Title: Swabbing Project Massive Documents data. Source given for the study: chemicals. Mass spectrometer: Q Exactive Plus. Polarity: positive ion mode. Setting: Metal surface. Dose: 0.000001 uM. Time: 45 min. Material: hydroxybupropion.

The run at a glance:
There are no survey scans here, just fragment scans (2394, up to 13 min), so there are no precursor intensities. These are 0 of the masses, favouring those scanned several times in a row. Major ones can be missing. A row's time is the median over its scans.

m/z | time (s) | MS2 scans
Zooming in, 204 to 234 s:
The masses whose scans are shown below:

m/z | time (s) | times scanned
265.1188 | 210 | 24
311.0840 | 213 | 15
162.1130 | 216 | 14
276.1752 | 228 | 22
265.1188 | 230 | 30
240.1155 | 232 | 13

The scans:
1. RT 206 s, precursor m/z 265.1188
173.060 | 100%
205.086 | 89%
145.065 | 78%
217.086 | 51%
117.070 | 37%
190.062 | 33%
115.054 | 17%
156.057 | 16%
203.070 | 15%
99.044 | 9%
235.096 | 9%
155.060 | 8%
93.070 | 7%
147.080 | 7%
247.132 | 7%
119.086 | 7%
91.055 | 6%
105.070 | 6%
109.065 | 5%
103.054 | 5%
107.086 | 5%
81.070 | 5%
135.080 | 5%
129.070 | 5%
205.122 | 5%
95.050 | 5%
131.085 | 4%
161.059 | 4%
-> Likely formula C13H16N2O4 ([M+H]+, ion C13H17N2O4+). (p = 0.76).
Peaks: 81.070: C6H9+ | 91.055: C7H7+ | 93.070: C7H9+ | 95.050: C6H7O+ | 99.044: C5H7O2+ | 103.054: C8H7+ | 105.070: C8H9+ | 107.086: C8H11+ | 109.065: C7H9O+ | 115.054: C9H7+ | 117.070: C9H9+ | 119.086: C9H11+ | 129.070: C10H9+ | 131.085: C10H11+ | 135.080: C9H11O+ | 145.065: C10H9O+ | 147.080: C10H11O+ | 155.060: C10H7N2+ | 156.057: C11H8O+• | 161.059: C10H9O2+ | 173.060: C11H9O2+ loss of C2H8N2O2 | 190.062: C11H10O3+• | 203.070: C12H11O3+ loss of CH6N2O | 205.086: C12H13O3+ loss of CH4N2O

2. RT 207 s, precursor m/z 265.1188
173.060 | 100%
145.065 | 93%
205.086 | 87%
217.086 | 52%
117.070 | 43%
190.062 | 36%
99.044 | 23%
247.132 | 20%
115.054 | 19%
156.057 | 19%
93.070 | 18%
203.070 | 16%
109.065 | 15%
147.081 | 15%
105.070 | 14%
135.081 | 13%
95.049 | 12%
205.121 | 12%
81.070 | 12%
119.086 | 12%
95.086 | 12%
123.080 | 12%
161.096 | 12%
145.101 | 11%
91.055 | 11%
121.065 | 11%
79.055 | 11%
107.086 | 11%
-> Tentative composition C13H17N2O4+. (p = 0.60).
Peaks: 79.055: C6H7+ | 81.070: C6H9+ | 91.055: C7H7+ | 93.070: C7H9+ | 95.049: C6H7O+ | 95.086: C7H11+ | 99.044: C5H7O2+ | 105.070: C8H9+ | 107.086: C8H11+ | 109.065: C7H9O+ | 115.054: C9H7+ | 117.070: C9H9+ | 119.086: C9H11+ | 121.065: C8H9O+ | 123.080: C8H11O+ | 135.081: C9H11O+ | 145.065: C10H9O+ | 145.101: C11H13+ | 147.081: C10H11O+ | 156.057: C11H8O+• | 161.096: C11H13O+ | 173.060: C11H9O2+ loss of C2H8N2O2 | 190.062: C11H10O3+• | 203.070: C12H11O3+ loss of CH6N2O | 205.086: C12H13O3+ loss of CH4N2O

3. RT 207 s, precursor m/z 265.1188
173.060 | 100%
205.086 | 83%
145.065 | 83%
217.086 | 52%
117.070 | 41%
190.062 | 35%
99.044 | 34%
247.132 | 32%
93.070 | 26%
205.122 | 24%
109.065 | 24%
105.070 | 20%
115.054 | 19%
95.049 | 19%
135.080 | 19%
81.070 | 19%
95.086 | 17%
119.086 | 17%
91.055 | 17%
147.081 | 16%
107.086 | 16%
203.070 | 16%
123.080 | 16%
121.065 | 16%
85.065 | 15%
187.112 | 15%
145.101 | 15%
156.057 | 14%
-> Tentative composition C13H17N2O4+. (p = 0.60).
Peaks: 81.070: C6H9+ | 85.065: C5H9O+ | 91.055: C7H7+ | 93.070: C7H9+ | 95.049: C6H7O+ | 95.086: C7H11+ | 99.044: C5H7O2+ | 105.070: C8H9+ | 107.086: C8H11+ | 109.065: C7H9O+ | 115.054: C9H7+ | 117.070: C9H9+ | 119.086: C9H11+ | 121.065: C8H9O+ | 123.080: C8H11O+ | 135.080: C9H11O+ | 145.065: C10H9O+ | 145.101: C11H13+ | 147.081: C10H11O+ | 156.057: C11H8O+• | 173.060: C11H9O2+ loss of C2H8N2O2 | 190.062: C11H10O3+• | 203.070: C12H11O3+ loss of CH6N2O | 205.086: C12H13O3+ loss of CH4N2O

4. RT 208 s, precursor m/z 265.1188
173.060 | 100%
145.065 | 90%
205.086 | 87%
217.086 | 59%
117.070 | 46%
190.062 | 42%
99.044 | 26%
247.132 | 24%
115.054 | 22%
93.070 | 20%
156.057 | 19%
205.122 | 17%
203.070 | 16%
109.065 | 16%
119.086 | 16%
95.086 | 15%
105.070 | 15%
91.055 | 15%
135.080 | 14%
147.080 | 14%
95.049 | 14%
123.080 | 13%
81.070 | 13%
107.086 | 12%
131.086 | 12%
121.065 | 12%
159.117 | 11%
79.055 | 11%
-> Tentative composition C13H17N2O4+. (p = 0.60).
Peaks: 79.055: C6H7+ | 81.070: C6H9+ | 91.055: C7H7+ | 93.070: C7H9+ | 95.049: C6H7O+ | 95.086: C7H11+ | 99.044: C5H7O2+ | 105.070: C8H9+ | 107.086: C8H11+ | 109.065: C7H9O+ | 115.054: C9H7+ | 117.070: C9H9+ | 119.086: C9H11+ | 121.065: C8H9O+ | 123.080: C8H11O+ | 131.086: C10H11+ | 135.080: C9H11O+ | 145.065: C10H9O+ | 147.080: C10H11O+ | 156.057: C11H8O+• | 159.117: C12H15+ | 173.060: C11H9O2+ loss of C2H8N2O2 | 190.062: C11H10O3+• | 203.070: C12H11O3+ loss of CH6N2O | 205.086: C12H13O3+ loss of CH4N2O

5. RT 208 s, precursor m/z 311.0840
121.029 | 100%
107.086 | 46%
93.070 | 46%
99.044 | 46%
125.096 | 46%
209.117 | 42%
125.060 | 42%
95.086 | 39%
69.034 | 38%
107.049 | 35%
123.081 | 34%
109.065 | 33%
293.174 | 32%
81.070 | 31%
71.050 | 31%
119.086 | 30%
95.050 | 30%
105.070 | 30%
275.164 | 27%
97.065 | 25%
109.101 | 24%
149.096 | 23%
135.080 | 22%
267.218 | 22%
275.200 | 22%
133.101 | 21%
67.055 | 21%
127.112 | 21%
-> Low-mass fragments fit 119.086 C9H11+, 109.101 C8H13+, 107.086 C8H11+, 105.070 C8H9+, 95.086 C7H11+, 93.070 C7H9+, 81.070 C6H9+, 71.050 C4H7O+, 69.034 C4H5O+, 67.055 C5H7+. Candidate ion formulas, none certain: C18H16O3P+, score 0.41; C19H16ClO2+, score 0.39.

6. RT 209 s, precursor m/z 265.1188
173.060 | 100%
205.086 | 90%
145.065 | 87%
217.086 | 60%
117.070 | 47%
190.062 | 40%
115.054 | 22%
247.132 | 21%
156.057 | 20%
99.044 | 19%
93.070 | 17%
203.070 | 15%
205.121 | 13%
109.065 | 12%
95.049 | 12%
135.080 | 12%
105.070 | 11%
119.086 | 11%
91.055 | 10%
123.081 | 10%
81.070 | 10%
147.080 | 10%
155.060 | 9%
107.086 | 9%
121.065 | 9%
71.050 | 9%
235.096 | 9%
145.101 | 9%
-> Tentative composition C13H17N2O4+. (p = 0.60).
Peaks: 71.050: C4H7O+ | 81.070: C6H9+ | 91.055: C7H7+ | 93.070: C7H9+ | 95.049: C6H7O+ | 99.044: C5H7O2+ | 105.070: C8H9+ | 107.086: C8H11+ | 109.065: C7H9O+ | 115.054: C9H7+ | 117.070: C9H9+ | 119.086: C9H11+ | 121.065: C8H9O+ | 123.081: C8H11O+ | 135.080: C9H11O+ | 145.065: C10H9O+ | 145.101: C11H13+ | 147.080: C10H11O+ | 155.060: C10H7N2+ | 156.057: C11H8O+• | 173.060: C11H9O2+ loss of C2H8N2O2 | 190.062: C11H10O3+• | 203.070: C12H11O3+ loss of CH6N2O | 205.086: C12H13O3+ loss of CH4N2O

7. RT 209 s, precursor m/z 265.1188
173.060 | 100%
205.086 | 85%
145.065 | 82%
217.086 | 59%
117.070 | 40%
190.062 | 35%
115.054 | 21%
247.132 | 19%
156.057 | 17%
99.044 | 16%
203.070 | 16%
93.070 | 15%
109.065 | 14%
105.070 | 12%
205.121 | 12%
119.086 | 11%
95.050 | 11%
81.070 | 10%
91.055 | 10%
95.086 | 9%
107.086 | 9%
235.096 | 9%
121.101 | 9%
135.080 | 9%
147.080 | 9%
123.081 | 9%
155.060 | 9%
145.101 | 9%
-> Tentative composition C13H17N2O4+. (p = 0.60).
Peaks: 81.070: C6H9+ | 91.055: C7H7+ | 93.070: C7H9+ | 95.050: C6H7O+ | 95.086: C7H11+ | 99.044: C5H7O2+ | 105.070: C8H9+ | 107.086: C8H11+ | 109.065: C7H9O+ | 115.054: C9H7+ | 117.070: C9H9+ | 119.086: C9H11+ | 123.081: C8H11O+ | 135.080: C9H11O+ | 145.065: C10H9O+ | 145.101: C11H13+ | 147.080: C10H11O+ | 155.060: C10H7N2+ | 156.057: C11H8O+• | 173.060: C11H9O2+ loss of C2H8N2O2 | 190.062: C11H10O3+• | 203.070: C12H11O3+ loss of CH6N2O | 205.086: C12H13O3+ loss of CH4N2O

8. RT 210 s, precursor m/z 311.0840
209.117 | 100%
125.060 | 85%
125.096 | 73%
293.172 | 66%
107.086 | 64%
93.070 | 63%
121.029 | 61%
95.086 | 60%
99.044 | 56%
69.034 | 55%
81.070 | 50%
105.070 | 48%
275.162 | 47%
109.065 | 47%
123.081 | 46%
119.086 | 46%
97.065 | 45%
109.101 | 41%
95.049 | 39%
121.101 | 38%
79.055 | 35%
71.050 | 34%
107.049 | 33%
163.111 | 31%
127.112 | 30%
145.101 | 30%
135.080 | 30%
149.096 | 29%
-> Low-mass fragments fit 145.101 C11H13+, 119.086 C9H11+, 109.101 C8H13+, 107.086 C8H11+, 105.070 C8H9+, 95.086 C7H11+, 93.070 C7H9+, 81.070 C6H9+, 79.055 C6H7+, 69.034 C4H5O+.

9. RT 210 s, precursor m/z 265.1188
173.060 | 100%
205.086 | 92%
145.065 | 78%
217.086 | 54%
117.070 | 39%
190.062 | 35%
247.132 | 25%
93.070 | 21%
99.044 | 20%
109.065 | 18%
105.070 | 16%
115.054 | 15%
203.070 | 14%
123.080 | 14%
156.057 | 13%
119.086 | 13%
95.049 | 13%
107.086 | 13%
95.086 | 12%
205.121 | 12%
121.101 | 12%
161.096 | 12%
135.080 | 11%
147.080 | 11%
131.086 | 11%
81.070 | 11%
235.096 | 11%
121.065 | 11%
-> Tentative composition C13H17N2O4+. (p = 0.60).
Peaks: 81.070: C6H9+ | 93.070: C7H9+ | 95.049: C6H7O+ | 95.086: C7H11+ | 99.044: C5H7O2+ | 105.070: C8H9+ | 107.086: C8H11+ | 109.065: C7H9O+ | 115.054: C9H7+ | 117.070: C9H9+ | 119.086: C9H11+ | 121.065: C8H9O+ | 123.080: C8H11O+ | 131.086: C10H11+ | 135.080: C9H11O+ | 145.065: C10H9O+ | 147.080: C10H11O+ | 156.057: C11H8O+• | 161.096: C11H13O+ | 173.060: C11H9O2+ loss of C2H8N2O2 | 190.062: C11H10O3+• | 203.070: C12H11O3+ loss of CH6N2O | 205.086: C12H13O3+ loss of CH4N2O

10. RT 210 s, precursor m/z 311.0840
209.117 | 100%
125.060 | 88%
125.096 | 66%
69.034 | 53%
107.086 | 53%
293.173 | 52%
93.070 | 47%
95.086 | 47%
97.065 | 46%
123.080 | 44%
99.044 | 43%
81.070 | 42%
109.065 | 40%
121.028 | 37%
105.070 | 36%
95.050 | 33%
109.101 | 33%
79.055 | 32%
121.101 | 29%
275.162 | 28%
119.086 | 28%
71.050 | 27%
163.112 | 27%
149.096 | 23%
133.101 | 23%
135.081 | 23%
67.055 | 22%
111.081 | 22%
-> Low-mass fragments fit 119.086 C9H11+, 109.101 C8H13+, 107.086 C8H11+, 105.070 C8H9+, 95.086 C7H11+, 93.070 C7H9+, 81.070 C6H9+, 79.055 C6H7+, 71.050 C4H7O+, 69.034 C4H5O+, 67.055 C5H7+.

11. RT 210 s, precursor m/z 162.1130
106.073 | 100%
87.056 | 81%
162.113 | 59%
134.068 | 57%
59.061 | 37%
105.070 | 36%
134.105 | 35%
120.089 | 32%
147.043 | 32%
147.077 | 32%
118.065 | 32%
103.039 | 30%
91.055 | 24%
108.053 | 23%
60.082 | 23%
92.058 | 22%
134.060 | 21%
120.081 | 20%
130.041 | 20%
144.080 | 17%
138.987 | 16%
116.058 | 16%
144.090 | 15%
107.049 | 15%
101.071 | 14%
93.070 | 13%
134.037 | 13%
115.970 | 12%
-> Ion formula C7H16NO3+; adduct and structure open. This scan alone may not settle the call.

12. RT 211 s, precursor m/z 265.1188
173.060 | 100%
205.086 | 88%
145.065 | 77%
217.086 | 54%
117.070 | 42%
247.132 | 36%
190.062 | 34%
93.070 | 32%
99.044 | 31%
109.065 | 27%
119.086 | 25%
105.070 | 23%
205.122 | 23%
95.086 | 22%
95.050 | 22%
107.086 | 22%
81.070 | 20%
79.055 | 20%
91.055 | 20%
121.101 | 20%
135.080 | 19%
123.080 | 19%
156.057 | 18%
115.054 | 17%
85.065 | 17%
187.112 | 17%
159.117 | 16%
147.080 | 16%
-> Tentative composition C13H17N2O4+. (p = 0.60).
Peaks: 79.055: C6H7+ | 81.070: C6H9+ | 85.065: C5H9O+ | 91.055: C7H7+ | 93.070: C7H9+ | 95.050: C6H7O+ | 95.086: C7H11+ | 99.044: C5H7O2+ | 105.070: C8H9+ | 107.086: C8H11+ | 109.065: C7H9O+ | 115.054: C9H7+ | 117.070: C9H9+ | 119.086: C9H11+ | 123.080: C8H11O+ | 135.080: C9H11O+ | 145.065: C10H9O+ | 147.080: C10H11O+ | 156.057: C11H8O+• | 159.117: C12H15+ | 173.060: C11H9O2+ loss of C2H8N2O2 | 190.062: C11H10O3+• | 205.086: C12H13O3+ loss of CH4N2O

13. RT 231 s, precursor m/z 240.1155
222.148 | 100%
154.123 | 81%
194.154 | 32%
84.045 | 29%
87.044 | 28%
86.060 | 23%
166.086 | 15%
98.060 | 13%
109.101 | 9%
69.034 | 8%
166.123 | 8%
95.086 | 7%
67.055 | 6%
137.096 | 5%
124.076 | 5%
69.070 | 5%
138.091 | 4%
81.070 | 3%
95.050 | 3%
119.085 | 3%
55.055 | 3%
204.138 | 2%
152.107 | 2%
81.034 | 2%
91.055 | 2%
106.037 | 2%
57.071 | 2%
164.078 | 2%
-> Low-mass fragments fit 109.101 C8H13+, 95.086 C7H11+, 86.060 C4H8NO+, 84.045 C4H6NO+, 69.034 C4H5O+, 67.055 C5H7+. Commonly read as 84.045 (glutamate or glutamine fragment), though other structures fit.

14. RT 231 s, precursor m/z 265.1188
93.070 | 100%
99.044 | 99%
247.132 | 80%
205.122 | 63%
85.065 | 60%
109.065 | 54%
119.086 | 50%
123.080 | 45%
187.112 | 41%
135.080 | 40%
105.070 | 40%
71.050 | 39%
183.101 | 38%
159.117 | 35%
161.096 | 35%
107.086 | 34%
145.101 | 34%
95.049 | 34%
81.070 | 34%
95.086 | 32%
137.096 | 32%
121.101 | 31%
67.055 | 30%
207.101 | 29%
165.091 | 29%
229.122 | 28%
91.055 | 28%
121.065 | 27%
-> Likely Phenylacetylglutamine, NC(=O)CCC(NC(=O)Cc1ccccc1)C(=O)O (C13H16N2O4, [M+H]+). (p = 0.75). Class: Carboxylic acids and derivatives. This scan alone may not settle the call.
Chance of each structure for C13H16N2O4 [M+H]+: Phenylacetylglutamine, NC(=O)CCC(NC(=O)Cc1ccccc1)C(=O)O (0.75) | 2-amino-5-oxo-5-[(2-phenylacetyl)amino]pentanoic acid, NC(CCC(=O)NC(=O)Cc1ccccc1)C(=O)O (0.03) | not listed (0.22)
Peaks: 67.055: C5H7+ | 71.050: C4H7O+ | 81.070: C6H9+ | 85.065: C5H9O+ | 91.055: C7H7+ benzyl/tropylium | 93.070: C7H9+ from *Cc1ccccc1 | 95.049: C6H7O+ | 95.086: C7H11+ | 99.044: C5H7O2+ | 105.070: C8H9+ | 107.086: C8H11+ | 109.065: C7H9O+ | 119.086: C9H11+ | 121.065: C8H9O+ from *C(=O)Cc1ccccc1 | 123.080: C8H11O+ | 135.080: C9H11O+ | 137.096: C9H13O+ | 145.101: C11H13+ | 159.117: C12H15+ | 161.096: C11H13O+ | 165.091: C10H13O2+ | 183.101: C10H15O3+ loss of C3H2N2O | 207.101: C12H15O3+ loss of CH2N2O

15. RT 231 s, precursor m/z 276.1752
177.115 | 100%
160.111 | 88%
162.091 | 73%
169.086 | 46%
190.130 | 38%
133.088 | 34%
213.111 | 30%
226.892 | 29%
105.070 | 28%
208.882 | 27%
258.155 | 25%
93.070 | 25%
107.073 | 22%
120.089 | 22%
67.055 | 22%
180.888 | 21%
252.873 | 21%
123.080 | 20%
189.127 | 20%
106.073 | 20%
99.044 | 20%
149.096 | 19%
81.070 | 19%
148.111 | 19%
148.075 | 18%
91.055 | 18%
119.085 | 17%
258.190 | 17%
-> Tentative composition C20H22N+. This scan alone may not settle the call.

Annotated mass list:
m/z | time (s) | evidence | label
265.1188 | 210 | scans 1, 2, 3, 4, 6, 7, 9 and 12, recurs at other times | probably C13H16N2O4 [M+H]+ (perhaps background, or a peak's tail)
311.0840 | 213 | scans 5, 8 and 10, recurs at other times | unknown (perhaps background, or a peak's tail)
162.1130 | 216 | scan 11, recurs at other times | probably C7H16NO3+ (perhaps background, or a peak's tail)
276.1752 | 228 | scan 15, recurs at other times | tentatively C20H22N+ (perhaps background, or a peak's tail)
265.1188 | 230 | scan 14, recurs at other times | likely Phenylacetylglutamine, C13H16N2O4 [M+H]+ (perhaps background, or a peak's tail)
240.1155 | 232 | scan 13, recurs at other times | unknown (perhaps background, or a peak's tail)